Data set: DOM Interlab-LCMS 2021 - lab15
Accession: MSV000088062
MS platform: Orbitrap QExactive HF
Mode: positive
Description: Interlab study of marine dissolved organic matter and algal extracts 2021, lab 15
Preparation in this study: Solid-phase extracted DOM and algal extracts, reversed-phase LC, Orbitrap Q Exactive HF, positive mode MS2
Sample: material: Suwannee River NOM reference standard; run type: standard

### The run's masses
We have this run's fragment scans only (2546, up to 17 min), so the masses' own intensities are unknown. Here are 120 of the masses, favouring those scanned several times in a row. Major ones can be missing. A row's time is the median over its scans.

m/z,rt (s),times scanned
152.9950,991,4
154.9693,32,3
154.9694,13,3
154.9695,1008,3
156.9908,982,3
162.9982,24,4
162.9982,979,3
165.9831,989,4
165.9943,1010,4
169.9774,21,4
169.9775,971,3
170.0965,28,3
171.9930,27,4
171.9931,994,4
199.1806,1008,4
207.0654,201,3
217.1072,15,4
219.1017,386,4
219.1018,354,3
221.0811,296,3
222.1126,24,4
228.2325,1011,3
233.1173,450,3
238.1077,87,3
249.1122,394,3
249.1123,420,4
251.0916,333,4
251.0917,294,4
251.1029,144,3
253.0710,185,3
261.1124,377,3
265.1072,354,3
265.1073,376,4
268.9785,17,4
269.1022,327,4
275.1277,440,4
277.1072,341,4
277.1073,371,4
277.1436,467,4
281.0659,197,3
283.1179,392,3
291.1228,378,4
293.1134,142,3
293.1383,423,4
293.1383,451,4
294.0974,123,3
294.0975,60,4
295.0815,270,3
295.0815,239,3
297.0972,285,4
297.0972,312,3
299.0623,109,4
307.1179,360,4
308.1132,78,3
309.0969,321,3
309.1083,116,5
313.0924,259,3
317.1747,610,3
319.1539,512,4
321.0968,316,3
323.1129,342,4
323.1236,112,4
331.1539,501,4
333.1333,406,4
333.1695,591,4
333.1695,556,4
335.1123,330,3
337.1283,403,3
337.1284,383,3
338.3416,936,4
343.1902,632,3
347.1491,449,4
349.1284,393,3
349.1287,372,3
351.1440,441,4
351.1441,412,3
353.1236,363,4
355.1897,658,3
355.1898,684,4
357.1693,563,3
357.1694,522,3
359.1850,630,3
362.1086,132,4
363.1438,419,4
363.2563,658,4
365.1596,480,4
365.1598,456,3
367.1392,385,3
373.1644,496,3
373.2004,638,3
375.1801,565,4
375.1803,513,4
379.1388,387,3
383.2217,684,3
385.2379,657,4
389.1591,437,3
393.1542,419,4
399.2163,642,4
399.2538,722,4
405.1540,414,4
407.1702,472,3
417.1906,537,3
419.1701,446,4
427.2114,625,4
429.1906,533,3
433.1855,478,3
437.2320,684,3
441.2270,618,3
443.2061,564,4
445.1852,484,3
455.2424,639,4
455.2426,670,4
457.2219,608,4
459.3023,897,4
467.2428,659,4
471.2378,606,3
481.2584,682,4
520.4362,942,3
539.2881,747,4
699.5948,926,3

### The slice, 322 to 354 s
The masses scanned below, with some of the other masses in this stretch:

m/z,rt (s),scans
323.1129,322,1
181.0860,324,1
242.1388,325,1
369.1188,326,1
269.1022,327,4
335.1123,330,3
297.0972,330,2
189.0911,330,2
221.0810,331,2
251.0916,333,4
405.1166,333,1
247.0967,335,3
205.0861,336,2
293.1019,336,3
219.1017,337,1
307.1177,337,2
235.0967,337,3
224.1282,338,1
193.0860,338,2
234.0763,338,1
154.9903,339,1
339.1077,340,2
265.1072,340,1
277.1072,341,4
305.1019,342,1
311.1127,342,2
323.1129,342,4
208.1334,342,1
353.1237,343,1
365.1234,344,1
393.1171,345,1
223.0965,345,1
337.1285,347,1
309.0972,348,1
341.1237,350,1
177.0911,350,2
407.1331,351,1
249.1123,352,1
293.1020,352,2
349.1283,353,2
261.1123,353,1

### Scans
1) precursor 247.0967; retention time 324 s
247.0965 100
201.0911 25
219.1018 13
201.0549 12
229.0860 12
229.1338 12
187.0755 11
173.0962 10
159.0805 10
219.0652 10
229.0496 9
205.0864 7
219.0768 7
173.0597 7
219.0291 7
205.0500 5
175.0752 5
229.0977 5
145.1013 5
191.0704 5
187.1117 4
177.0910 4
Composition C14H15O4+; not identified further. Estimated probability 1.00.
Fragment ions: m/z 145.1013 C11H13+; m/z 159.0805 C11H11O+; m/z 173.0597 C11H9O2+; m/z 173.0962 C12H13O+; m/z 175.0752 C11H11O2+; m/z 177.0910 C11H13O2+; m/z 187.0755 C12H11O2+; m/z 191.0704 C11H11O3+; m/z 201.0549 C12H9O3+; m/z 201.0911 C13H13O2+; m/z 205.0500 C11H9O4+; m/z 205.0864 C12H13O3+; m/z 219.0652 C12H11O4+; m/z 219.1018 C13H15O3+; m/z 229.0860 C14H13O3+; m/z 247.0965 C14H15O4+ precursor

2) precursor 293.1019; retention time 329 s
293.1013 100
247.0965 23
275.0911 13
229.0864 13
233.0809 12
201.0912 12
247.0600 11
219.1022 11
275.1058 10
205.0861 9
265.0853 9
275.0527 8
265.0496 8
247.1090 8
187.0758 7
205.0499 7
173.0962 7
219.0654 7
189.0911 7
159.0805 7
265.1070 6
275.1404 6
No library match. No formula scored well. Mass differences fit CH2O2 to 247.0965, C2H6O to 247.0600, C2H4O2 to 233.0809, CH2O2 + H2O to 229.0864.

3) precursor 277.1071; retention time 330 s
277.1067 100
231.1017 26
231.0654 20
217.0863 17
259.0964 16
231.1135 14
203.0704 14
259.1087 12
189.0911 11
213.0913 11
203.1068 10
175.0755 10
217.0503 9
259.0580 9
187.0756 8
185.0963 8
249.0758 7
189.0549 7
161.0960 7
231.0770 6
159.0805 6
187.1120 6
Composition C15H17O5+; not identified further. Estimated probability 1.00.
Fragment ions: m/z 159.0805 C11H11O+; m/z 161.0960 C11H13O+; m/z 175.0755 C11H11O2+; m/z 185.0963 C13H13O+; m/z 187.0756 C12H11O2+; m/z 187.1120 C13H15O+; m/z 189.0549 C11H9O3+; m/z 189.0911 C12H13O2+; m/z 203.0704 C12H11O3+; m/z 203.1068 C13H15O2+; m/z 213.0913 C14H13O2+; m/z 217.0503 C12H9O4+; m/z 217.0863 C13H13O3+; m/z 231.0654 C13H11O4+; m/z 231.1017 C14H15O3+; m/z 277.1067 C15H17O5+ precursor

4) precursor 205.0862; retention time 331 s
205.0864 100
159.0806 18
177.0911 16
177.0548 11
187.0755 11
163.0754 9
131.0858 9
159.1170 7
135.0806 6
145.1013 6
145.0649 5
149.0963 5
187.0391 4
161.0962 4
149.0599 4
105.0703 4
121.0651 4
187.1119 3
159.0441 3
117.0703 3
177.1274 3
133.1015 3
Composition C12H13O3+; not identified further. Possibly formed in the source. Estimated probability 0.98.
Fragment ions: m/z 105.0703 C8H9+; m/z 117.0703 C9H9+; m/z 121.0651 C8H9O+; m/z 131.0858 C10H11+; m/z 133.1015 C10H13+; m/z 135.0806 C9H11O+; m/z 145.0649 C10H9O+; m/z 149.0599 C9H9O2+; m/z 149.0963 C10H13O+; m/z 159.0441 C10H7O2+; m/z 159.0806 C11H11O+; m/z 161.0962 C11H13O+; m/z 163.0754 C10H11O2+; m/z 177.0548 C10H9O3+; m/z 177.0911 C11H13O2+; m/z 187.0755 C12H11O2+; m/z 205.0864 C12H13O3+ precursor

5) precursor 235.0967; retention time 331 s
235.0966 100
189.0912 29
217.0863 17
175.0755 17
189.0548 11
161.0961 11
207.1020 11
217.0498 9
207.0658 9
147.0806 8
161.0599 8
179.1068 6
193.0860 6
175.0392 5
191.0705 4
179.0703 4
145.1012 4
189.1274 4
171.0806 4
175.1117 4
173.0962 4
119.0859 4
Composition C13H15O4+; not identified further. Estimated probability 1.00.
Fragment ions: m/z 119.0859 C9H11+; m/z 145.1012 C11H13+; m/z 147.0806 C10H11O+; m/z 161.0599 C10H9O2+; m/z 161.0961 C11H13O+; m/z 171.0806 C12H11O+; m/z 173.0962 C12H13O+; m/z 175.0392 C10H7O3+; m/z 175.0755 C11H11O2+; m/z 179.0703 C10H11O3+; m/z 179.1068 C11H15O2+; m/z 189.0548 C11H9O3+; m/z 189.0912 C12H13O2+; m/z 191.0705 C11H11O3+; m/z 193.0860 C11H13O3+; m/z 207.0658 C11H11O4+; m/z 207.1020 C12H15O3+; m/z 217.0863 C13H13O3+; m/z 235.0966 C13H15O4+ precursor

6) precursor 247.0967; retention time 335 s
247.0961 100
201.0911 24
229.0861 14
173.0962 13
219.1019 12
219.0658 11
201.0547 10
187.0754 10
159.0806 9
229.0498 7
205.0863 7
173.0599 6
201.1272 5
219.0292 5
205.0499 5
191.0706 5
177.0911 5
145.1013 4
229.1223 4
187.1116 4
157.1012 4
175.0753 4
Composition C14H15O4+; not identified further. Estimated probability 1.00.
Fragment ions: m/z 145.1013 C11H13+; m/z 157.1012 C12H13+; m/z 159.0806 C11H11O+; m/z 173.0599 C11H9O2+; m/z 173.0962 C12H13O+; m/z 175.0753 C11H11O2+; m/z 177.0911 C11H13O2+; m/z 187.0754 C12H11O2+; m/z 191.0706 C11H11O3+; m/z 201.0547 C12H9O3+; m/z 201.0911 C13H13O2+; m/z 205.0499 C11H9O4+; m/z 205.0863 C12H13O3+; m/z 219.0658 C12H11O4+; m/z 219.1019 C13H15O3+; m/z 229.0861 C14H13O3+; m/z 247.0961 C14H15O4+ precursor

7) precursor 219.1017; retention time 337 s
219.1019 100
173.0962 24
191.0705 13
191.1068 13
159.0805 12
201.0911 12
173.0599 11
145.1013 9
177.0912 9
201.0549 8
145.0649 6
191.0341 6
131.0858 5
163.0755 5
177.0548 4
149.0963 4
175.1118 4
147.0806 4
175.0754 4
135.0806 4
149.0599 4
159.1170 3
Composition C13H15O3+; not identified further. Estimated probability 1.00.
Fragment ions: m/z 131.0858 C10H11+; m/z 135.0806 C9H11O+; m/z 145.0649 C10H9O+; m/z 145.1013 C11H13+; m/z 147.0806 C10H11O+; m/z 149.0599 C9H9O2+; m/z 149.0963 C10H13O+; m/z 159.0805 C11H11O+; m/z 163.0755 C10H11O2+; m/z 173.0599 C11H9O2+; m/z 173.0962 C12H13O+; m/z 175.0754 C11H11O2+; m/z 175.1118 C12H15O+; m/z 177.0548 C10H9O3+; m/z 177.0912 C11H13O2+; m/z 191.0705 C11H11O3+; m/z 191.1068 C12H15O2+; m/z 201.0911 C13H13O2+; m/z 219.1019 C13H15O3+ precursor

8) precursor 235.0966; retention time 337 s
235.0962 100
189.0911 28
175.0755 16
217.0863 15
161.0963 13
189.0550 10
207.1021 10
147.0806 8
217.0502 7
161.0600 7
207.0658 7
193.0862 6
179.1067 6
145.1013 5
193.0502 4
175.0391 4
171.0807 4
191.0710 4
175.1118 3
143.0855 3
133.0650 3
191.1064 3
Composition C13H15O4+; not identified further. Estimated probability 1.00.
Fragment ions: m/z 133.0650 C9H9O+; m/z 143.0855 C11H11+; m/z 145.1013 C11H13+; m/z 147.0806 C10H11O+; m/z 161.0600 C10H9O2+; m/z 161.0963 C11H13O+; m/z 171.0807 C12H11O+; m/z 175.0391 C10H7O3+; m/z 175.0755 C11H11O2+; m/z 179.1067 C11H15O2+; m/z 189.0550 C11H9O3+; m/z 189.0911 C12H13O2+; m/z 191.0710 C11H11O3+; m/z 193.0502 C10H9O4+; m/z 193.0862 C11H13O3+; m/z 207.0658 C11H11O4+; m/z 207.1021 C12H15O3+; m/z 217.0863 C13H13O3+; m/z 235.0962 C13H15O4+ precursor

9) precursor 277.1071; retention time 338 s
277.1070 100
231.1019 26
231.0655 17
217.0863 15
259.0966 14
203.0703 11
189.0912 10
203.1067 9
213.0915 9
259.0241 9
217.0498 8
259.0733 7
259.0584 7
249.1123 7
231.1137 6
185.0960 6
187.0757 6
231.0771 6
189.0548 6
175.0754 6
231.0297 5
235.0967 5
Composition C15H17O5+; not identified further. Estimated probability 1.00.
Fragment ions: m/z 175.0754 C11H11O2+; m/z 185.0960 C13H13O+; m/z 187.0757 C12H11O2+; m/z 189.0548 C11H9O3+; m/z 189.0912 C12H13O2+; m/z 203.0703 C12H11O3+; m/z 203.1067 C13H15O2+; m/z 213.0915 C14H13O2+; m/z 217.0498 C12H9O4+; m/z 217.0863 C13H13O3+; m/z 231.0655 C13H11O4+; m/z 231.1019 C14H15O3+; m/z 235.0967 C13H15O4+; m/z 249.1123 C14H17O4+; m/z 259.0966 C15H15O4+; m/z 277.1070 C15H17O5+ precursor

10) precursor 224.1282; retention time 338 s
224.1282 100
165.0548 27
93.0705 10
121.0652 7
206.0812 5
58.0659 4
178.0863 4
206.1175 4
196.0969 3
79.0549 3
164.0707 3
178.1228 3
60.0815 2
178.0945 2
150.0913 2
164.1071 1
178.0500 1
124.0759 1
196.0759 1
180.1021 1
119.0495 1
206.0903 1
Composition C12H18NO3+; not identified further. Estimated probability 1.00.
Fragment ions: m/z 58.0659 C3H8N+; m/z 60.0815 C3H10N+; m/z 79.0549 C6H7+; m/z 93.0705 C7H9+; m/z 119.0495 C8H7O+; m/z 121.0652 C8H9O+; m/z 124.0759 C7H10NO+; m/z 150.0913 C9H12NO+; m/z 164.0707 C9H10NO2+; m/z 164.1071 C10H14NO+; m/z 165.0548 C9H9O3+; m/z 178.0863 C10H12NO2+; m/z 178.1228 C11H16NO+; m/z 180.1021 C10H14NO2+; m/z 196.0969 C10H14NO3+; m/z 206.1175 C12H16NO2+; m/z 224.1282 C12H18NO3+ precursor

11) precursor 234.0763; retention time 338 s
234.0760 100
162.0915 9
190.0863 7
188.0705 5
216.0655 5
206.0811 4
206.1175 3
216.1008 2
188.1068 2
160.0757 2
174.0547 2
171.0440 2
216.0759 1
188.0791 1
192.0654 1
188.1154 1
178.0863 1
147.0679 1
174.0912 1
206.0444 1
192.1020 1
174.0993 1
Composition C12H12NO4+; not identified further. Estimated probability 0.98.
Fragment ions: m/z 147.0679 C9H9NO+•; m/z 160.0757 C10H10NO+; m/z 162.0915 C10H12NO+; m/z 171.0440 C11H7O2+; m/z 174.0547 C10H8NO2+; m/z 178.0863 C10H12NO2+; m/z 188.0705 C11H10NO2+; m/z 190.0863 C11H12NO2+; m/z 192.0654 C10H10NO3+; m/z 206.0811 C11H12NO3+; m/z 216.0655 C12H10NO3+; m/z 234.0760 C12H12NO4+ precursor

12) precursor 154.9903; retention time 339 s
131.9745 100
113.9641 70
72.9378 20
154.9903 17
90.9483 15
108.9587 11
Reads as inorganic or metal-containing ion. Estimated probability 0.80.

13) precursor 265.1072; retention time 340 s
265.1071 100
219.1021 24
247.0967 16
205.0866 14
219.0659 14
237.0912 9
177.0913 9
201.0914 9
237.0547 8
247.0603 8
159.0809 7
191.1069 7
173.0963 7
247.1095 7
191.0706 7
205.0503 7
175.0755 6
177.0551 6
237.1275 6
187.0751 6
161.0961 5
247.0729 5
Composition C14H17O5+; not identified further. Estimated probability 1.00.
Fragment ions: m/z 159.0809 C11H11O+; m/z 161.0961 C11H13O+; m/z 173.0963 C12H13O+; m/z 175.0755 C11H11O2+; m/z 177.0551 C10H9O3+; m/z 177.0913 C11H13O2+; m/z 191.0706 C11H11O3+; m/z 191.1069 C12H15O2+; m/z 201.0914 C13H13O2+; m/z 205.0503 C11H9O4+; m/z 205.0866 C12H13O3+; m/z 219.0659 C12H11O4+; m/z 219.1021 C13H15O3+; m/z 247.0967 C14H15O4+; m/z 265.1071 C14H17O5+ precursor

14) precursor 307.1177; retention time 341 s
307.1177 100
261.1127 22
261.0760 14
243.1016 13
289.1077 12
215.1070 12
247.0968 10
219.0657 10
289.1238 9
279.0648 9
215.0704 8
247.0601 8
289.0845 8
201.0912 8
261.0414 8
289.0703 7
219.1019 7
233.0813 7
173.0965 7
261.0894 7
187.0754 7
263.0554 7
Composition C16H19O6+; not identified further. Estimated probability 1.00.
Fragment ions: m/z 173.0965 C12H13O+; m/z 187.0754 C12H11O2+; m/z 201.0912 C13H13O2+; m/z 215.0704 C13H11O3+; m/z 215.1070 C14H15O2+; m/z 219.0657 C12H11O4+; m/z 219.1019 C13H15O3+; m/z 233.0813 C13H13O4+; m/z 247.0968 C14H15O4+; m/z 261.0760 C14H13O5+; m/z 261.1127 C15H17O4+; m/z 263.0554 C13H11O6+; m/z 289.1077 C16H17O5+; m/z 307.1177 C16H19O6+ precursor

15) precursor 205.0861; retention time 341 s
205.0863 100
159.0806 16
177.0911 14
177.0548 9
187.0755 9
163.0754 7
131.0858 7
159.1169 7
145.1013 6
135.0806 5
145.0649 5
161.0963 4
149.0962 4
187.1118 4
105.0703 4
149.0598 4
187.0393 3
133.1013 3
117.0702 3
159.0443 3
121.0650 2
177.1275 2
Composition C12H13O3+; not identified further. Possibly formed in the source. Estimated probability 0.98.
Fragment ions: m/z 105.0703 C8H9+; m/z 117.0702 C9H9+; m/z 121.0650 C8H9O+; m/z 131.0858 C10H11+; m/z 133.1013 C10H13+; m/z 135.0806 C9H11O+; m/z 145.0649 C10H9O+; m/z 149.0598 C9H9O2+; m/z 149.0962 C10H13O+; m/z 159.0443 C10H7O2+; m/z 159.0806 C11H11O+; m/z 161.0963 C11H13O+; m/z 163.0754 C10H11O2+; m/z 177.0548 C10H9O3+; m/z 177.0911 C11H13O2+; m/z 187.0755 C12H11O2+; m/z 205.0863 C12H13O3+ precursor

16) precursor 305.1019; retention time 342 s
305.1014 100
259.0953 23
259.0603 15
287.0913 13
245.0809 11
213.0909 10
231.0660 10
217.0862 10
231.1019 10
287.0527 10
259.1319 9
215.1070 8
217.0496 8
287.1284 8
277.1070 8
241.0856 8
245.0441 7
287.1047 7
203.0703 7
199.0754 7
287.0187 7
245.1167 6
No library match. No formula scored well. Mass differences fit C2H6O to 259.0603, C2H4O2 to 245.0809, C2H2O3 to 231.1019.

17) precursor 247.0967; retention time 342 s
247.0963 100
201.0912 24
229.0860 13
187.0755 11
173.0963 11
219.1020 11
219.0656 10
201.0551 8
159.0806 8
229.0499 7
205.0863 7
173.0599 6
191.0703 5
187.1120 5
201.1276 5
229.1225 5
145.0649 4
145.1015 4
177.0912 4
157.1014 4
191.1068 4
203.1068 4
Composition C14H15O4+; not identified further. Estimated probability 0.99.
Fragment ions: m/z 145.0649 C10H9O+; m/z 145.1015 C11H13+; m/z 157.1014 C12H13+; m/z 159.0806 C11H11O+; m/z 173.0599 C11H9O2+; m/z 173.0963 C12H13O+; m/z 177.0912 C11H13O2+; m/z 187.0755 C12H11O2+; m/z 191.0703 C11H11O3+; m/z 191.1068 C12H15O2+; m/z 201.0551 C12H9O3+; m/z 201.0912 C13H13O2+; m/z 203.1068 C13H15O2+; m/z 205.0863 C12H13O3+; m/z 219.0656 C12H11O4+; m/z 219.1020 C13H15O3+; m/z 229.0860 C14H13O3+; m/z 247.0963 C14H15O4+ precursor

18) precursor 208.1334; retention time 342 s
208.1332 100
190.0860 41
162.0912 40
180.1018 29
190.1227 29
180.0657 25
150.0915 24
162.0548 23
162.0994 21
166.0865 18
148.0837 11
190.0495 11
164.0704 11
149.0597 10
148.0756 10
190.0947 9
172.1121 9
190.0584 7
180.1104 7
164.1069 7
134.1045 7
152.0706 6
Composition C12H18NO2+; not identified further. Estimated probability 0.98.
Fragment ions: m/z 148.0756 C9H10NO+; m/z 149.0597 C9H9O2+; m/z 150.0915 C9H12NO+; m/z 152.0706 C8H10NO2+; m/z 162.0912 C10H12NO+; m/z 164.0704 C9H10NO2+; m/z 164.1069 C10H14NO+; m/z 166.0865 C9H12NO2+; m/z 172.1121 C12H14N+; m/z 180.1018 C10H14NO2+; m/z 190.1227 C12H16NO+; m/z 208.1332 C12H18NO2+ precursor

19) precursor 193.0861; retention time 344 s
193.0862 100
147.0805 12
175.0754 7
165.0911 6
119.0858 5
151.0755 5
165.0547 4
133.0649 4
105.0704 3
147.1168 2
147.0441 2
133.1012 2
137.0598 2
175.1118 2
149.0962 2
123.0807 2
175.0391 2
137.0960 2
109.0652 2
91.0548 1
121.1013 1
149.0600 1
Composition C11H13O3+; not identified further. Estimated probability 1.00.
Fragment ions: m/z 91.0548 C7H7+; m/z 105.0704 C8H9+; m/z 109.0652 C7H9O+; m/z 119.0858 C9H11+; m/z 121.1013 C9H13+; m/z 123.0807 C8H11O+; m/z 133.0649 C9H9O+; m/z 137.0598 C8H9O2+; m/z 137.0960 C9H13O+; m/z 147.0441 C9H7O2+; m/z 147.0805 C10H11O+; m/z 149.0600 C9H9O2+; m/z 149.0962 C10H13O+; m/z 151.0755 C9H11O2+; m/z 165.0547 C9H9O3+; m/z 165.0911 C10H13O2+; m/z 175.0754 C11H11O2+; m/z 193.0862 C11H13O3+ precursor

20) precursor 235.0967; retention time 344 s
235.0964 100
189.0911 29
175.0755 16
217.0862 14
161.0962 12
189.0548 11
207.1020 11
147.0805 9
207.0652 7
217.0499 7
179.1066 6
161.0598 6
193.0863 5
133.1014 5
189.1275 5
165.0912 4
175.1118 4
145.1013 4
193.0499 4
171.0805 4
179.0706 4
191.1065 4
Composition C13H15O4+; not identified further. Estimated probability 1.00.
Fragment ions: m/z 133.1014 C10H13+; m/z 145.1013 C11H13+; m/z 147.0805 C10H11O+; m/z 161.0598 C10H9O2+; m/z 161.0962 C11H13O+; m/z 165.0912 C10H13O2+; m/z 171.0805 C12H11O+; m/z 175.0755 C11H11O2+; m/z 179.0706 C10H11O3+; m/z 179.1066 C11H15O2+; m/z 189.0548 C11H9O3+; m/z 189.0911 C12H13O2+; m/z 191.1065 C12H15O2+; m/z 193.0499 C10H9O4+; m/z 193.0863 C11H13O3+; m/z 207.0652 C11H11O4+; m/z 207.1020 C12H15O3+; m/z 217.0862 C13H13O3+; m/z 235.0964 C13H15O4+ precursor

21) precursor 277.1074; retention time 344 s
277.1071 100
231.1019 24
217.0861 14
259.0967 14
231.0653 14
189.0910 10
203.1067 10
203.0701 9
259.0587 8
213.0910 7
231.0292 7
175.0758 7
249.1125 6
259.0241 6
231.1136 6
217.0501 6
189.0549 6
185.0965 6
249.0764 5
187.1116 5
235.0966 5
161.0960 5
Composition C15H17O5+; not identified further. Estimated probability 1.00.
Fragment ions: m/z 161.0960 C11H13O+; m/z 175.0758 C11H11O2+; m/z 185.0965 C13H13O+; m/z 187.1116 C13H15O+; m/z 189.0549 C11H9O3+; m/z 189.0910 C12H13O2+; m/z 203.1067 C13H15O2+; m/z 213.0910 C14H13O2+; m/z 217.0501 C12H9O4+; m/z 217.0861 C13H13O3+; m/z 231.0653 C13H11O4+; m/z 231.1019 C14H15O3+; m/z 235.0966 C13H15O4+; m/z 249.0764 C13H13O5+; m/z 249.1125 C14H17O4+; m/z 259.0967 C15H15O4+; m/z 277.1071 C15H17O5+ precursor

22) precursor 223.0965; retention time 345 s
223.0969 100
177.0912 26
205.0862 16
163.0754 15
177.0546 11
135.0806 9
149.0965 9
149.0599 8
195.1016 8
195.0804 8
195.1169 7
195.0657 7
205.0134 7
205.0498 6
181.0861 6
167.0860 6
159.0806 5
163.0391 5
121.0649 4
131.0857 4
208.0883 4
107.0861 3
Composition C12H15O4+; not identified further. Estimated probability 1.00.
Fragment ions: m/z 107.0861 C8H11+; m/z 121.0649 C8H9O+; m/z 131.0857 C10H11+; m/z 135.0806 C9H11O+; m/z 149.0599 C9H9O2+; m/z 149.0965 C10H13O+; m/z 159.0806 C11H11O+; m/z 163.0391 C9H7O3+; m/z 163.0754 C10H11O2+; m/z 177.0546 C10H9O3+; m/z 177.0912 C11H13O2+; m/z 181.0861 C10H13O3+; m/z 195.0657 C10H11O4+; m/z 195.1016 C11H15O3+; m/z 205.0862 C12H13O3+; m/z 223.0969 C12H15O4+ precursor

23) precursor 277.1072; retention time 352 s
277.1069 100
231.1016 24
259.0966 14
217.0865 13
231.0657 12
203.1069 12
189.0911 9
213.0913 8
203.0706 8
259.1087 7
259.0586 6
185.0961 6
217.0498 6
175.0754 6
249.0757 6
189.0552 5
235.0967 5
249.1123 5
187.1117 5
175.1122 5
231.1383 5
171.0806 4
Likely formula C15H16O5 ([M+H]+, ion C15H17O5+). Estimated probability 0.86.
Fragment ions: m/z 171.0806 C12H11O+; m/z 175.0754 C11H11O2+; m/z 175.1122 C12H15O+; m/z 185.0961 C13H13O+; m/z 187.1117 C13H15O+; m/z 189.0552 C11H9O3+; m/z 189.0911 C12H13O2+; m/z 203.0706 C12H11O3+; m/z 203.1069 C13H15O2+; m/z 213.0913 C14H13O2+; m/z 217.0498 C12H9O4+; m/z 217.0865 C13H13O3+; m/z 231.0657 C13H11O4+; m/z 231.1016 C14H15O3+; m/z 235.0967 C13H15O4+; m/z 249.1123 C14H17O4+; m/z 277.1069 C15H17O5+ precursor

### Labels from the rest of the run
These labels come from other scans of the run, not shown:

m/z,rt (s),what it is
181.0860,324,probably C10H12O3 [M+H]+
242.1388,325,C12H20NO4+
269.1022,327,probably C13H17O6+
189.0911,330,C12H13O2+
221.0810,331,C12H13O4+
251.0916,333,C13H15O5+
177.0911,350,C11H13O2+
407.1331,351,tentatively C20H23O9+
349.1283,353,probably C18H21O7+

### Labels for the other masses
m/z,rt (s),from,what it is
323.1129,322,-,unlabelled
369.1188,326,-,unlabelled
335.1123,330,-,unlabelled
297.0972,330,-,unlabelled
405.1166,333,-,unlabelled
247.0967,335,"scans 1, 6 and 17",C14H15O4+
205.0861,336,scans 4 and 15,C12H13O3+
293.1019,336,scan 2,unlabelled
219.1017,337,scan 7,C13H15O3+
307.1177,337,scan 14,C16H19O6+
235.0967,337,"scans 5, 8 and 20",C13H15O4+
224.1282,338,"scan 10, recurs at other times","C12H18NO3+ (perhaps background, or a peak's tail)"
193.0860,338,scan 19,C11H13O3+
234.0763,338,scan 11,C12H12NO4+
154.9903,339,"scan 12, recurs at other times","probably an inorganic or metal-containing ion (perhaps background, or a peak's tail)"
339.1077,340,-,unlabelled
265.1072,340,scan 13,C14H17O5+
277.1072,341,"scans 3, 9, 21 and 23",probably C15H16O5 [M+H]+
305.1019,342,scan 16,unlabelled
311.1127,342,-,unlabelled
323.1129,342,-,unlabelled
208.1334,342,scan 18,C12H18NO2+
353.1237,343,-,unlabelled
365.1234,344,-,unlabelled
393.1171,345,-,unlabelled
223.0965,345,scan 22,C12H15O4+
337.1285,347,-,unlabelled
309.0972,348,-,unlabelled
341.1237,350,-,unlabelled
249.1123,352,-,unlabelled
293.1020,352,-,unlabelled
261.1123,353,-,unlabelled